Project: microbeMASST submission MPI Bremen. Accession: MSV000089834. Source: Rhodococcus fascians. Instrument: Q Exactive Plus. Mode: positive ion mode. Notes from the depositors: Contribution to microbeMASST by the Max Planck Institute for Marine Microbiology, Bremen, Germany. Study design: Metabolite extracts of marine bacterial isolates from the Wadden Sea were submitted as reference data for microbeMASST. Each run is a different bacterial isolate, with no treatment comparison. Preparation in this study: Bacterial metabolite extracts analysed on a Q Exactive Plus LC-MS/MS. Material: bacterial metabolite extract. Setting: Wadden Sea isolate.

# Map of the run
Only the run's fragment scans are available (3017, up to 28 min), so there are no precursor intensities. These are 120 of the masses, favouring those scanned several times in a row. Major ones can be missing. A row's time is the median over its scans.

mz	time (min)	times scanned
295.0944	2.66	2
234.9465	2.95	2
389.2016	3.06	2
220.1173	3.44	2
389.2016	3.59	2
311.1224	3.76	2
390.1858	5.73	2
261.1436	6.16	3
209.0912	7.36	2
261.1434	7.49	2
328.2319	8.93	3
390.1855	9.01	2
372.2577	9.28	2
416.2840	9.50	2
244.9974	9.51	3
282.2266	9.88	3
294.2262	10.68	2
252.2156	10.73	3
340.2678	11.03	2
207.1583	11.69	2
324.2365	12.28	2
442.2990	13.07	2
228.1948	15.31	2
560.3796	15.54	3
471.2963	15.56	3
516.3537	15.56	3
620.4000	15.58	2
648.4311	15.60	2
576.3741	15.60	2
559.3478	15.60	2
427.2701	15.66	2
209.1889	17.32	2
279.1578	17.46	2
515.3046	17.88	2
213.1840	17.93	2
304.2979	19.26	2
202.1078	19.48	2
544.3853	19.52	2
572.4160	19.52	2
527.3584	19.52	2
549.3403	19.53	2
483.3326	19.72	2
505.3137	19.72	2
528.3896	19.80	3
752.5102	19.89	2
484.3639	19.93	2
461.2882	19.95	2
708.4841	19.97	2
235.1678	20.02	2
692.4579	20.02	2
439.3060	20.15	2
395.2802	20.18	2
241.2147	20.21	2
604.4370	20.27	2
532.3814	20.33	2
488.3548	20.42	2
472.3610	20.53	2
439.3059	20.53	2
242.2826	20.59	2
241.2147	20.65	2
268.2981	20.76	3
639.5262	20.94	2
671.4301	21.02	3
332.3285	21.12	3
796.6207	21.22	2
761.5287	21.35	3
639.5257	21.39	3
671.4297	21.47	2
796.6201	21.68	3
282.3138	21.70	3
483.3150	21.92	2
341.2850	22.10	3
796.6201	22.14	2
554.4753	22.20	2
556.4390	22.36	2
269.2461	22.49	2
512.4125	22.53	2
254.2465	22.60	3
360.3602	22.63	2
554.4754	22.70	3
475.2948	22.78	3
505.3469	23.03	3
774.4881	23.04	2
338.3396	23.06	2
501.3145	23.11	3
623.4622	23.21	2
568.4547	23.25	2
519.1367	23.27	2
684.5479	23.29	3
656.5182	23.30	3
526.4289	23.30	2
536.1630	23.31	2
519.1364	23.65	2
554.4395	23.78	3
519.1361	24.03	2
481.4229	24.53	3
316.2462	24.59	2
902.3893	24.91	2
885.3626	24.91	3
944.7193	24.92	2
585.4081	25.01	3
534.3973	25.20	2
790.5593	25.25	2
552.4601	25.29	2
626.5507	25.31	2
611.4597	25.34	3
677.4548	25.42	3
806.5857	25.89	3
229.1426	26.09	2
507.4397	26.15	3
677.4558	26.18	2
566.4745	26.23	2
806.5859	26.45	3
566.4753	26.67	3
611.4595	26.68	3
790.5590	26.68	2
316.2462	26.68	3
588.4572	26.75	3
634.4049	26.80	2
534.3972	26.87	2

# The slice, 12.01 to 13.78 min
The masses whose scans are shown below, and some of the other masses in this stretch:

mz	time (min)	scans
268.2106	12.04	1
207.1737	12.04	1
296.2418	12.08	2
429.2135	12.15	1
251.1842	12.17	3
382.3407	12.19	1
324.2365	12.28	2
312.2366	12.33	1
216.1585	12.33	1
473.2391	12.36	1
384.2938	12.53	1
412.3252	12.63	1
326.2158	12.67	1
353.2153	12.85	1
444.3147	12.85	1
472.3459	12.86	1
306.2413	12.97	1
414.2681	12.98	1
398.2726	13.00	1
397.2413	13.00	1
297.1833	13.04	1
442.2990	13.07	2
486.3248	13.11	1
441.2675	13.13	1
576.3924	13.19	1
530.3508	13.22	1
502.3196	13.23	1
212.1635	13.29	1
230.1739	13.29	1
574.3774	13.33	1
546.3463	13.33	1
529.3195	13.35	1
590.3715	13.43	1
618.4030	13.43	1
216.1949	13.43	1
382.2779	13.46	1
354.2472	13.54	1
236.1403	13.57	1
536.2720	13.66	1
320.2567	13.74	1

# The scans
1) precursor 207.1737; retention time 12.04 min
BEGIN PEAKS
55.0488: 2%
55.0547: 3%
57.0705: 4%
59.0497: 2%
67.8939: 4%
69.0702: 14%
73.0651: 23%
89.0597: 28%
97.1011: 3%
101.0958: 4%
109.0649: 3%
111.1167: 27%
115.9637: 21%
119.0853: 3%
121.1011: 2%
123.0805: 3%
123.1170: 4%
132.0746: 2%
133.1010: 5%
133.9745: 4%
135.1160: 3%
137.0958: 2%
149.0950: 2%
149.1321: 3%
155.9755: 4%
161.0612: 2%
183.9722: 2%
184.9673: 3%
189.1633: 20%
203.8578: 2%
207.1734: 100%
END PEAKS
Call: Best ion formula, uncertain: C14H23O+. The call may need more than this one scan. Confidence 0.68.
Assigned peaks:
- m/z 55.0547 C4H7+
- m/z 57.0705 C4H9+
- m/z 59.0497 C3H7O+
- m/z 69.0702 C5H9+
- m/z 73.0651 C4H9O+
- m/z 97.1011 C7H13+
- m/z 101.0958 C6H13O+
- m/z 109.0649 C7H9O+ (C7H14 lost)
- m/z 111.1167 C8H15+ (C6H8O lost)
- m/z 119.0853 C9H11+ (C5H12O lost)
- m/z 121.1011 C9H13+ (C5H10O lost)
- m/z 123.0805 C8H11O+ (C6H12 lost)
- m/z 133.1010 C10H13+ (C4H10O lost)
- m/z 135.1160 C10H15+ (C4H8O lost)
- m/z 137.0958 C9H13O+ (C5H10 lost)
- m/z 149.0950 C10H13O+ (C4H10 lost)
- m/z 149.1321 C11H17+ (C3H6O lost)
- m/z 189.1633 C14H21+ (H2O lost)
- m/z 207.1734 C14H23O+ (precursor)

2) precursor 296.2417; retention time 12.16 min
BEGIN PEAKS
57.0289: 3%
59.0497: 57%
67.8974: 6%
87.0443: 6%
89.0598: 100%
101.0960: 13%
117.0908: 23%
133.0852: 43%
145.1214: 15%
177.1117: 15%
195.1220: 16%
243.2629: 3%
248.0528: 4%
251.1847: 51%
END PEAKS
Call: Ion C14H34NO5+, likely [M+NH4]+ of C14H30O5; structure open. Confidence 0.96. Likely class: Organooxygen compounds.
Ranked candidates for C14H30O5 [M+NH4]+:
- 0.48 1-[2-[2-[2-(2-ethoxyethoxy)ethoxy]ethoxy]ethoxy]butane, CCCCOCCOCCOCCOCCOCC
- 0.52 something else
Assigned peaks:
- m/z 59.0497 C3H7O+
- m/z 87.0443 C4H7O2+
- m/z 89.0598 C4H9O2+
- m/z 101.0960 C6H13O+
- m/z 117.0908 C6H13O2+
- m/z 133.0852 C6H13O3+
- m/z 145.1214 C8H17O2+
- m/z 195.1220 C8H19O5+
- m/z 251.1847 C12H27O5+ (C2H7N lost)

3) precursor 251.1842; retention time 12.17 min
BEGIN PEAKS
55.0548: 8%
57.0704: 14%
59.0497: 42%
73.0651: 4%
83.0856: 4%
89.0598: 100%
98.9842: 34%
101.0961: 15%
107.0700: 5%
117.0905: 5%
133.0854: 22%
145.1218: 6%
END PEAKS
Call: The ion is C12H27O5+. Confidence 1.00. Likely class: Organooxygen compounds. May be an in-source fragment.
Assigned peaks:
- m/z 55.0548 C4H7+
- m/z 57.0704 C4H9+
- m/z 59.0497 C3H7O+
- m/z 89.0598 C4H9O2+
- m/z 101.0961 C6H13O+
- m/z 107.0700 C4H11O3+
- m/z 117.0905 C6H13O2+
- m/z 133.0854 C6H13O3+
- m/z 145.1218 C8H17O2+

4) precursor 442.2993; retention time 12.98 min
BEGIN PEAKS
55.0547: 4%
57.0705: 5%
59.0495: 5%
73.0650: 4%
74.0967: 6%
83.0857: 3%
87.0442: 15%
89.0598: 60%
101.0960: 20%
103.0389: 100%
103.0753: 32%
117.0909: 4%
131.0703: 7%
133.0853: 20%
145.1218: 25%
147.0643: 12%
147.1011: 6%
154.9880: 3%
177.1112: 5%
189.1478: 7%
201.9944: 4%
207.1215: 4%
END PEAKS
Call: Ion C20H44NO9+, likely [M+NH4]+ of C20H40O9; structure open. Confidence 0.99. Likely class: Carboxylic acids and derivatives.
Assigned peaks:
- m/z 57.0705 C4H9+
- m/z 59.0495 C3H7O+
- m/z 73.0650 C4H9O+
- m/z 87.0442 C4H7O2+
- m/z 89.0598 C4H9O2+
- m/z 101.0960 C6H13O+
- m/z 103.0389 C4H7O3+
- m/z 103.0753 C5H11O2+
- m/z 131.0703 C6H11O3+
- m/z 133.0853 C6H13O3+
- m/z 145.1218 C8H17O2+
- m/z 147.0643 C6H11O4+
- m/z 147.1011 C7H15O3+
- m/z 177.1112 C8H17O4+
- m/z 189.1478 C10H21O3+
- m/z 207.1215 C9H19O5+

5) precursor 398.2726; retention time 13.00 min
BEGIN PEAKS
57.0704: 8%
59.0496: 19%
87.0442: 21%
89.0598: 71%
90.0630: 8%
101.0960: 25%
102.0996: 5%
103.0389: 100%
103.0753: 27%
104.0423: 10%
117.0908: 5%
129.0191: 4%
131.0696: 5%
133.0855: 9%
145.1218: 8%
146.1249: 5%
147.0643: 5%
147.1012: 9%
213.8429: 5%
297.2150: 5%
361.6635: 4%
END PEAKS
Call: Ion C18H40NO8+, likely [M+NH4]+ of C18H36O8; structure open. Confidence 0.99. Likely class: Carboxylic acids and derivatives.
Assigned peaks:
- m/z 57.0704 C4H9+
- m/z 59.0496 C3H7O+
- m/z 87.0442 C4H7O2+
- m/z 89.0598 C4H9O2+
- m/z 101.0960 C6H13O+
- m/z 103.0389 C4H7O3+
- m/z 103.0753 C5H11O2+
- m/z 117.0908 C6H13O2+
- m/z 131.0696 C6H11O3+
- m/z 133.0855 C6H13O3+
- m/z 145.1218 C8H17O2+
- m/z 147.0643 C6H11O4+
- m/z 147.1012 C7H15O3+

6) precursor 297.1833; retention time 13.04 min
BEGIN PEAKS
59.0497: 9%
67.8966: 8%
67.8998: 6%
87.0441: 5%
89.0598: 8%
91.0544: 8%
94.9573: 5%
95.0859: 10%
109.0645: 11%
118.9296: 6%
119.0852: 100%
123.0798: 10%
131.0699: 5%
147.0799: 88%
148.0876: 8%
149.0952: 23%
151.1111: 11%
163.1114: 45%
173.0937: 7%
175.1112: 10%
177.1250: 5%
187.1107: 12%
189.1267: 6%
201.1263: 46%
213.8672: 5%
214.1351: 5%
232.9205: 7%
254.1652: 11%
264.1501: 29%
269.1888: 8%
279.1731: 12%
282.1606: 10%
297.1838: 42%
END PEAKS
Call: The ion is C20H25O2+. Confidence 1.00.
Assigned peaks:
- m/z 59.0497 C3H7O+
- m/z 87.0441 C4H7O2+
- m/z 91.0544 C7H7+
- m/z 95.0859 C7H11+
- m/z 109.0645 C7H9O+
- m/z 119.0852 C9H11+
- m/z 123.0798 C8H11O+
- m/z 147.0799 C10H11O+
- m/z 149.0952 C10H13O+
- m/z 151.1111 C10H15O+
- m/z 163.1114 C11H15O+
- m/z 175.1112 C12H15O+
- m/z 187.1107 C13H15O+
- m/z 189.1267 C13H17O+
- m/z 201.1263 C14H17O+ (C6H8O lost)
- m/z 254.1652 C18H22O+•
- m/z 264.1501 C19H20O+•
- m/z 269.1888 C19H25O+ (CO lost)
- m/z 279.1731 C20H23O+ (H2O lost)
- m/z 282.1606 C19H22O2+•
- m/z 297.1838 C20H25O2+ (precursor)

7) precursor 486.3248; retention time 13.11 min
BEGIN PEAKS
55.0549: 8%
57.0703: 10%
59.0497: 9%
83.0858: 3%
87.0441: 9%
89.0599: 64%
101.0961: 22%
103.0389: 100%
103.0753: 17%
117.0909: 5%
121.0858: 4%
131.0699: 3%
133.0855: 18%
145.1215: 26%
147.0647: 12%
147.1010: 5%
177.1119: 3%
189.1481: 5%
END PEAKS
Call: Ion C22H48NO10+, likely [M+NH4]+ of C22H44O10; structure open. Confidence 0.99. Likely class: Carboxylic acids and derivatives.
Assigned peaks:
- m/z 55.0549 C4H7+
- m/z 57.0703 C4H9+
- m/z 59.0497 C3H7O+
- m/z 87.0441 C4H7O2+
- m/z 89.0599 C4H9O2+
- m/z 101.0961 C6H13O+
- m/z 103.0389 C4H7O3+
- m/z 103.0753 C5H11O2+
- m/z 117.0909 C6H13O2+
- m/z 121.0858 C5H13O3+
- m/z 133.0855 C6H13O3+
- m/z 145.1215 C8H17O2+
- m/z 147.0647 C6H11O4+
- m/z 147.1010 C7H15O3+
- m/z 189.1481 C10H21O3+

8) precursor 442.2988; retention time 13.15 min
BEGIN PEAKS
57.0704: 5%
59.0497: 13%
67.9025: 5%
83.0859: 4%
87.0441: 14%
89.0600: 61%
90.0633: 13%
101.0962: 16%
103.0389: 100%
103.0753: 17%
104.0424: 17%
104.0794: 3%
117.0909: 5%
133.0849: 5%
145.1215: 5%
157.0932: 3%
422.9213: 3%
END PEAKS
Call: Ion C20H44NO9+, likely [M+NH4]+ of C20H40O9; structure open. Confidence 0.98. Likely class: Carboxylic acids and derivatives.
Assigned peaks:
- m/z 57.0704 C4H9+
- m/z 59.0497 C3H7O+
- m/z 87.0441 C4H7O2+
- m/z 89.0600 C4H9O2+
- m/z 101.0962 C6H13O+
- m/z 103.0389 C4H7O3+
- m/z 103.0753 C5H11O2+
- m/z 117.0909 C6H13O2+
- m/z 133.0849 C6H13O3+
- m/z 145.1215 C8H17O2+

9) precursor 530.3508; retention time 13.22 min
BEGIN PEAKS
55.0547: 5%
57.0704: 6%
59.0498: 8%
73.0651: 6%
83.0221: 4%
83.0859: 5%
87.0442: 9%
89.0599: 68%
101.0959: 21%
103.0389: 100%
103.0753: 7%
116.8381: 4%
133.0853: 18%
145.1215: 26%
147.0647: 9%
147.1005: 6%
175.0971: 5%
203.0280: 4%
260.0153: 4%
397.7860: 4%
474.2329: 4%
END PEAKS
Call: Ion C24H52NO11+, likely [M+NH4]+ of C24H48O11; structure open. Confidence 0.98. Likely class: Carboxylic acids and derivatives.
Ranked candidates for C24H48O11 [M+NH4]+:
- 0.09 CCCCOCCOCCOCCOCCOCCOCCOCCOCCOCC(=O)OCC (in silico)
- 0.05 CCOCCOCCOCCOCCOCCOCCOCCOCCOCC(=O)OC(C)(C)C
- 0.86 something else
Assigned peaks:
- m/z 55.0547 C4H7+
- m/z 57.0704 C4H9+
- m/z 59.0498 C3H7O+
- m/z 73.0651 C4H9O+
- m/z 83.0859 C6H11+
- m/z 87.0442 C4H7O2+
- m/z 89.0599 C4H9O2+
- m/z 101.0959 C6H13O+
- m/z 103.0389 C4H7O3+
- m/z 103.0753 C5H11O2+
- m/z 133.0853 C6H13O3+
- m/z 145.1215 C8H17O2+
- m/z 147.0647 C6H11O4+
- m/z 147.1005 C7H15O3+
- m/z 175.0971 C8H15O4+

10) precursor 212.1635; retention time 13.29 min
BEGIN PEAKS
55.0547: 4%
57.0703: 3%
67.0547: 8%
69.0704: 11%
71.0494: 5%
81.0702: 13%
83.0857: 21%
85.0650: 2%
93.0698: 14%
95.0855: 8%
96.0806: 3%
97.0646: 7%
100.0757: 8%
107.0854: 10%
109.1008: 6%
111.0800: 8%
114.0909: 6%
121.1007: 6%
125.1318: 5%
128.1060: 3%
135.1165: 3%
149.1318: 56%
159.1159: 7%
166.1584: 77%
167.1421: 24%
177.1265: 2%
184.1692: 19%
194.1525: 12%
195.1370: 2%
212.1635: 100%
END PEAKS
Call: The ion is C12H22NO2+. Confidence 1.00.
Assigned peaks:
- m/z 55.0547 C4H7+
- m/z 67.0547 C5H7+
- m/z 69.0704 C5H9+
- m/z 71.0494 C4H7O+
- m/z 81.0702 C6H9+
- m/z 83.0857 C6H11+
- m/z 93.0698 C7H9+
- m/z 95.0855 C7H11+
- m/z 97.0646 C6H9O+
- m/z 100.0757 C5H10NO+
- m/z 107.0854 C8H11+
- m/z 109.1008 C8H13+
- m/z 111.0800 C7H11O+
- m/z 114.0909 C6H12NO+ (C6H10O lost)
- m/z 121.1007 C9H13+ (C3H9NO2 lost)
- m/z 125.1318 C9H17+ (C3H5NO2 lost)
- m/z 149.1318 C11H17+ (CH5NO2 lost)
- m/z 159.1159 C12H15+ (2 H2O + NH3 lost)
- m/z 166.1584 C11H20N+ (CH2O2 lost)
- m/z 167.1421 C11H19O+ (CH3NO lost)
- m/z 184.1692 C11H22NO+ (CO lost)
- m/z 212.1635 C12H22NO2+ (precursor)

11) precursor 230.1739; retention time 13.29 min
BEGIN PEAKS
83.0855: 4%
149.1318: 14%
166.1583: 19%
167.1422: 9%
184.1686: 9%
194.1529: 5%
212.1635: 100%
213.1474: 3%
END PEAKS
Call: Ion C12H24NO3+, likely [M+H]+ of C12H23NO3; structure open. Confidence 0.98. Likely class: Fatty Acyls.
Ranked candidates for C12H23NO3 [M+H]+:
- 0.21 12-amino-12-oxododecanoic acid, NC(=O)CCCCCCCCCCC(=O)O (in silico)
- 0.79 something else
Assigned peaks:
- m/z 149.1318 C11H17+
- m/z 166.1583 C11H20N+ (CH2O2 + H2O lost)
- m/z 167.1422 C11H19O+ (CH5NO2 lost)
- m/z 184.1686 C11H22NO+ (CH2O2 lost)
- m/z 194.1529 C12H20NO+ (2 H2O lost)
- m/z 212.1635 C12H22NO2+ (H2O lost)

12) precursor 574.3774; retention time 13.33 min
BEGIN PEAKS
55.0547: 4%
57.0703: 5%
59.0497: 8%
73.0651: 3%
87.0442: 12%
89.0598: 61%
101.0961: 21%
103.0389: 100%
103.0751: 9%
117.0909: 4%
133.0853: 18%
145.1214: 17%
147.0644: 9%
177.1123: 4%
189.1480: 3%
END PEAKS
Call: Ion C26H56NO12+, likely [M+NH4]+ of C26H52O12; structure open. Confidence 1.00. Likely class: Carboxylic acids and derivatives.
Ranked candidates for C26H52O12 [M+NH4]+:
- 0.10 CCOCCOCCOCCOCCOCCOCCOCCOCCOCCOCC(=O)OC(C)(C)C
- 0.08 CCCCOCCOCCOCCOCCOCCOCCOCCOCCOCCOCC(=O)OCC (in silico)
- 0.05 CCCCCCOCCOCCOCCOCCOCCOCCOCCOCCOCCOCC(=O)O
- 0.77 something else
Assigned peaks:
- m/z 57.0703 C4H9+
- m/z 59.0497 C3H7O+
- m/z 87.0442 C4H7O2+
- m/z 89.0598 C4H9O2+
- m/z 101.0961 C6H13O+
- m/z 103.0389 C4H7O3+
- m/z 103.0751 C5H11O2+
- m/z 133.0853 C6H13O3+
- m/z 145.1214 C8H17O2+
- m/z 147.0644 C6H11O4+

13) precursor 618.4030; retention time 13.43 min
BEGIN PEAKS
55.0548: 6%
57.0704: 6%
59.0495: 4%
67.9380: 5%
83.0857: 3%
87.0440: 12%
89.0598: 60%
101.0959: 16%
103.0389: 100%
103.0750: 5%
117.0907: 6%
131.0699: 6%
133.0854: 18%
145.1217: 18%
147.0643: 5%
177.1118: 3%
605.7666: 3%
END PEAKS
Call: Ion C28H60NO13+, likely [M+NH4]+ of C28H56O13; structure open. Confidence 0.99. Likely class: Carboxylic acids and derivatives.
Ranked candidates for C28H56O13 [M+NH4]+:
- 0.05 CCOCCOCCOCCOCCOCCOCCOCCOCCOCCOCCOCC(=O)OC(C)(C)C
- 0.04 CCCCOCCOCCOCCOCCOCCOCCOCCOCCOCCOCCOCCOC(C)=O
- 0.03 CCCCCCOCCOCCOCCOCCOCCOCCOCCOCCOCCOCCOCC(=O)O
- 0.88 something else
Assigned peaks:
- m/z 55.0548 C4H7+
- m/z 57.0704 C4H9+
- m/z 87.0440 C4H7O2+
- m/z 89.0598 C4H9O2+
- m/z 101.0959 C6H13O+
- m/z 103.0389 C4H7O3+
- m/z 103.0750 C5H11O2+
- m/z 117.0907 C6H13O2+
- m/z 131.0699 C6H11O3+
- m/z 133.0854 C6H13O3+
- m/z 145.1217 C8H17O2+
- m/z 147.0643 C6H11O4+

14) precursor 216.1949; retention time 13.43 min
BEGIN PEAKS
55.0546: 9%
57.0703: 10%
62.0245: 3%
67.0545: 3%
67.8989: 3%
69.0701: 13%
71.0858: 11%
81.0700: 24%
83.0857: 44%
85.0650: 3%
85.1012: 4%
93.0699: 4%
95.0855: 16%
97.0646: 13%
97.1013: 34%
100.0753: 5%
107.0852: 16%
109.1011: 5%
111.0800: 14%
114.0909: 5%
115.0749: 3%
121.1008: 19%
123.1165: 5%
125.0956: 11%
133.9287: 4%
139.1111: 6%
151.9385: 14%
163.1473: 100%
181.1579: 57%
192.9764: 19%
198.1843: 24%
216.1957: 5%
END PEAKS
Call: The ion is C12H26NO2+. Confidence 1.00.
Assigned peaks:
- m/z 55.0546 C4H7+
- m/z 57.0703 C4H9+
- m/z 69.0701 C5H9+
- m/z 71.0858 C5H11+
- m/z 81.0700 C6H9+
- m/z 83.0857 C6H11+
- m/z 93.0699 C7H9+
- m/z 95.0855 C7H11+
- m/z 97.0646 C6H9O+
- m/z 97.1013 C7H13+
- m/z 100.0753 C5H10NO+
- m/z 107.0852 C8H11+
- m/z 109.1011 C8H13+
- m/z 111.0800 C7H11O+
- m/z 114.0909 C6H12NO+
- m/z 121.1008 C9H13+
- m/z 139.1111 C9H15O+
- m/z 163.1473 C12H19+ (2 H2O + NH3 lost)
- m/z 181.1579 C12H21O+ (H2O + NH3 lost)
- m/z 198.1843 C12H24NO+ (H2O lost)
- m/z 216.1957 C12H26NO2+ (precursor)

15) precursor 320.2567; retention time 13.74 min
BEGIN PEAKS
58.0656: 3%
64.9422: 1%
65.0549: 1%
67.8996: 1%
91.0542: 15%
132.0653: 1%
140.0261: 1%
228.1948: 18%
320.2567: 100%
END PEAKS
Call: Ion C20H34NO2+, likely [M]+ of C20H34NO2; structure open. Confidence 0.94. Likely class: Benzene and substituted derivatives.
Ranked candidates for C20H34NO2 [M]+:
- 0.17 C[N+](C)(CCCCCCCCCCC(=O)O)Cc1ccccc1 (in silico)
- 0.83 something else
Assigned peaks:
- m/z 58.0656 C3H8N+
- m/z 91.0542 C7H7+
- m/z 228.1948 C13H26NO2+ (C7H8 lost)
- m/z 320.2567 C20H34NO2+ (precursor)

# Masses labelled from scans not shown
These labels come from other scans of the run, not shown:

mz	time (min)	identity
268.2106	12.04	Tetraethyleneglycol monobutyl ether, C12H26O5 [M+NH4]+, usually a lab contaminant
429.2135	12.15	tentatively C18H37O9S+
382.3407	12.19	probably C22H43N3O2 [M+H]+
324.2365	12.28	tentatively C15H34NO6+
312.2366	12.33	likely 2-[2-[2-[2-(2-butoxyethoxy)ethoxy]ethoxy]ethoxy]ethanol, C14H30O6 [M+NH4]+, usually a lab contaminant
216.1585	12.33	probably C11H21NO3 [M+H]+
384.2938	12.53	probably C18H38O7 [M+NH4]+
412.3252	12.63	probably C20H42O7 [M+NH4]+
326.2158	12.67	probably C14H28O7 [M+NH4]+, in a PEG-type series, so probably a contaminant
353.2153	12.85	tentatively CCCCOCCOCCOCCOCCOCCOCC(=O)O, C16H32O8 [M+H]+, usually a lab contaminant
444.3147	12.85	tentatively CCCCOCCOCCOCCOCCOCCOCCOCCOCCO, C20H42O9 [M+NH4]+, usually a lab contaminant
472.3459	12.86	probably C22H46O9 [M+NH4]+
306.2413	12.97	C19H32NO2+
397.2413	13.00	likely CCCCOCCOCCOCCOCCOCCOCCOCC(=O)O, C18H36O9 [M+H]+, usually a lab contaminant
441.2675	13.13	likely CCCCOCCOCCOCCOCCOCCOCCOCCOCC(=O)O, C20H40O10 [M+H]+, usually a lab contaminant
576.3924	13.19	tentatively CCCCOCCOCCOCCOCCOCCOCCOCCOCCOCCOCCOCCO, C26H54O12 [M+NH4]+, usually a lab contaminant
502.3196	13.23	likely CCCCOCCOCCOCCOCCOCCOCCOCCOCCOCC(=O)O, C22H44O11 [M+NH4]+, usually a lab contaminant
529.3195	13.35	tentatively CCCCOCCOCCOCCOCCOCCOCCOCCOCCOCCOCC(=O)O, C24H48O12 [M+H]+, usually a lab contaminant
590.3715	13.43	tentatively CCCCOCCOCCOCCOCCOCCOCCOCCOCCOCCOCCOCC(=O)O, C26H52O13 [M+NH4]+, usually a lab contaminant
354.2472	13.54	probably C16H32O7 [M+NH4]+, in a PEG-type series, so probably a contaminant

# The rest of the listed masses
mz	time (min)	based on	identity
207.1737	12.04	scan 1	tentatively C14H23O+
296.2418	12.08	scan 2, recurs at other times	probably C14H30O5 [M+NH4]+ (perhaps background, or a peak's tail)
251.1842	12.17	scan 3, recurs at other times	C12H27O5+ (perhaps background, or a peak's tail)
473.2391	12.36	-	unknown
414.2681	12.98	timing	probably [M+NH4]+ of the molecule that gives 397.2413 (likely CCCCOCCOCCOCCOCCOCCOCCOCC(=O)O), usually a lab contaminant
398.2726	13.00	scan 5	probably C18H36O8 [M+NH4]+, in a PEG-type series, so probably a contaminant
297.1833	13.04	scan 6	C20H25O2+
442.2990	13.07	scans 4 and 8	probably C20H40O9 [M+NH4]+, in a PEG-type series, so probably a contaminant
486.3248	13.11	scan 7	probably C22H44O10 [M+NH4]+, in a PEG-type series, so probably a contaminant
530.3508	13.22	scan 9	probably C24H48O11 [M+NH4]+, in a PEG-type series, so probably a contaminant
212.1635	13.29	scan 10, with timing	probably [M+H-H2O]+ of the molecule that gives 230.1739 (C12H23NO3)
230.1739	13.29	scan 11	probably C12H23NO3 [M+H]+
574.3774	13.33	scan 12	probably C26H52O12 [M+NH4]+, in a PEG-type series, so probably a contaminant
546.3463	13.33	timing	probably [M+NH4]+ of the molecule that gives 529.3195 (tentatively CCCCOCCOCCOCCOCCOCCOCCOCCOCCOCCOCC(=O)O), usually a lab contaminant
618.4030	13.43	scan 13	probably C28H56O13 [M+NH4]+, in a PEG-type series, so probably a contaminant
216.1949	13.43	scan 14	C12H26NO2+
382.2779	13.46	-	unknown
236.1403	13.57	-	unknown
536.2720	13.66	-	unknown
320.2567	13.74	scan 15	probably C20H34NO2 [M]+

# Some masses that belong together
- At 13.00 min, 2 masses probably come from one molecule, likely CCCCOCCOCCOCCOCCOCCOCCOCC(=O)O (C18H36O9), usually a lab contaminant: 397.2413 [M+H]+ and 414.2681 [M+NH4]+.
- At 13.29 min, 2 masses probably come from one molecule, C12H23NO3: 230.1739 [M+H]+ and 212.1635 [M+H-H2O]+.
- At 13.35 min, 2 masses probably come from one molecule, tentatively CCCCOCCOCCOCCOCCOCCOCCOCCOCCOCCOCC(=O)O (C24H48O12), usually a lab contaminant: 529.3195 [M+H]+ and 546.3463 [M+NH4]+.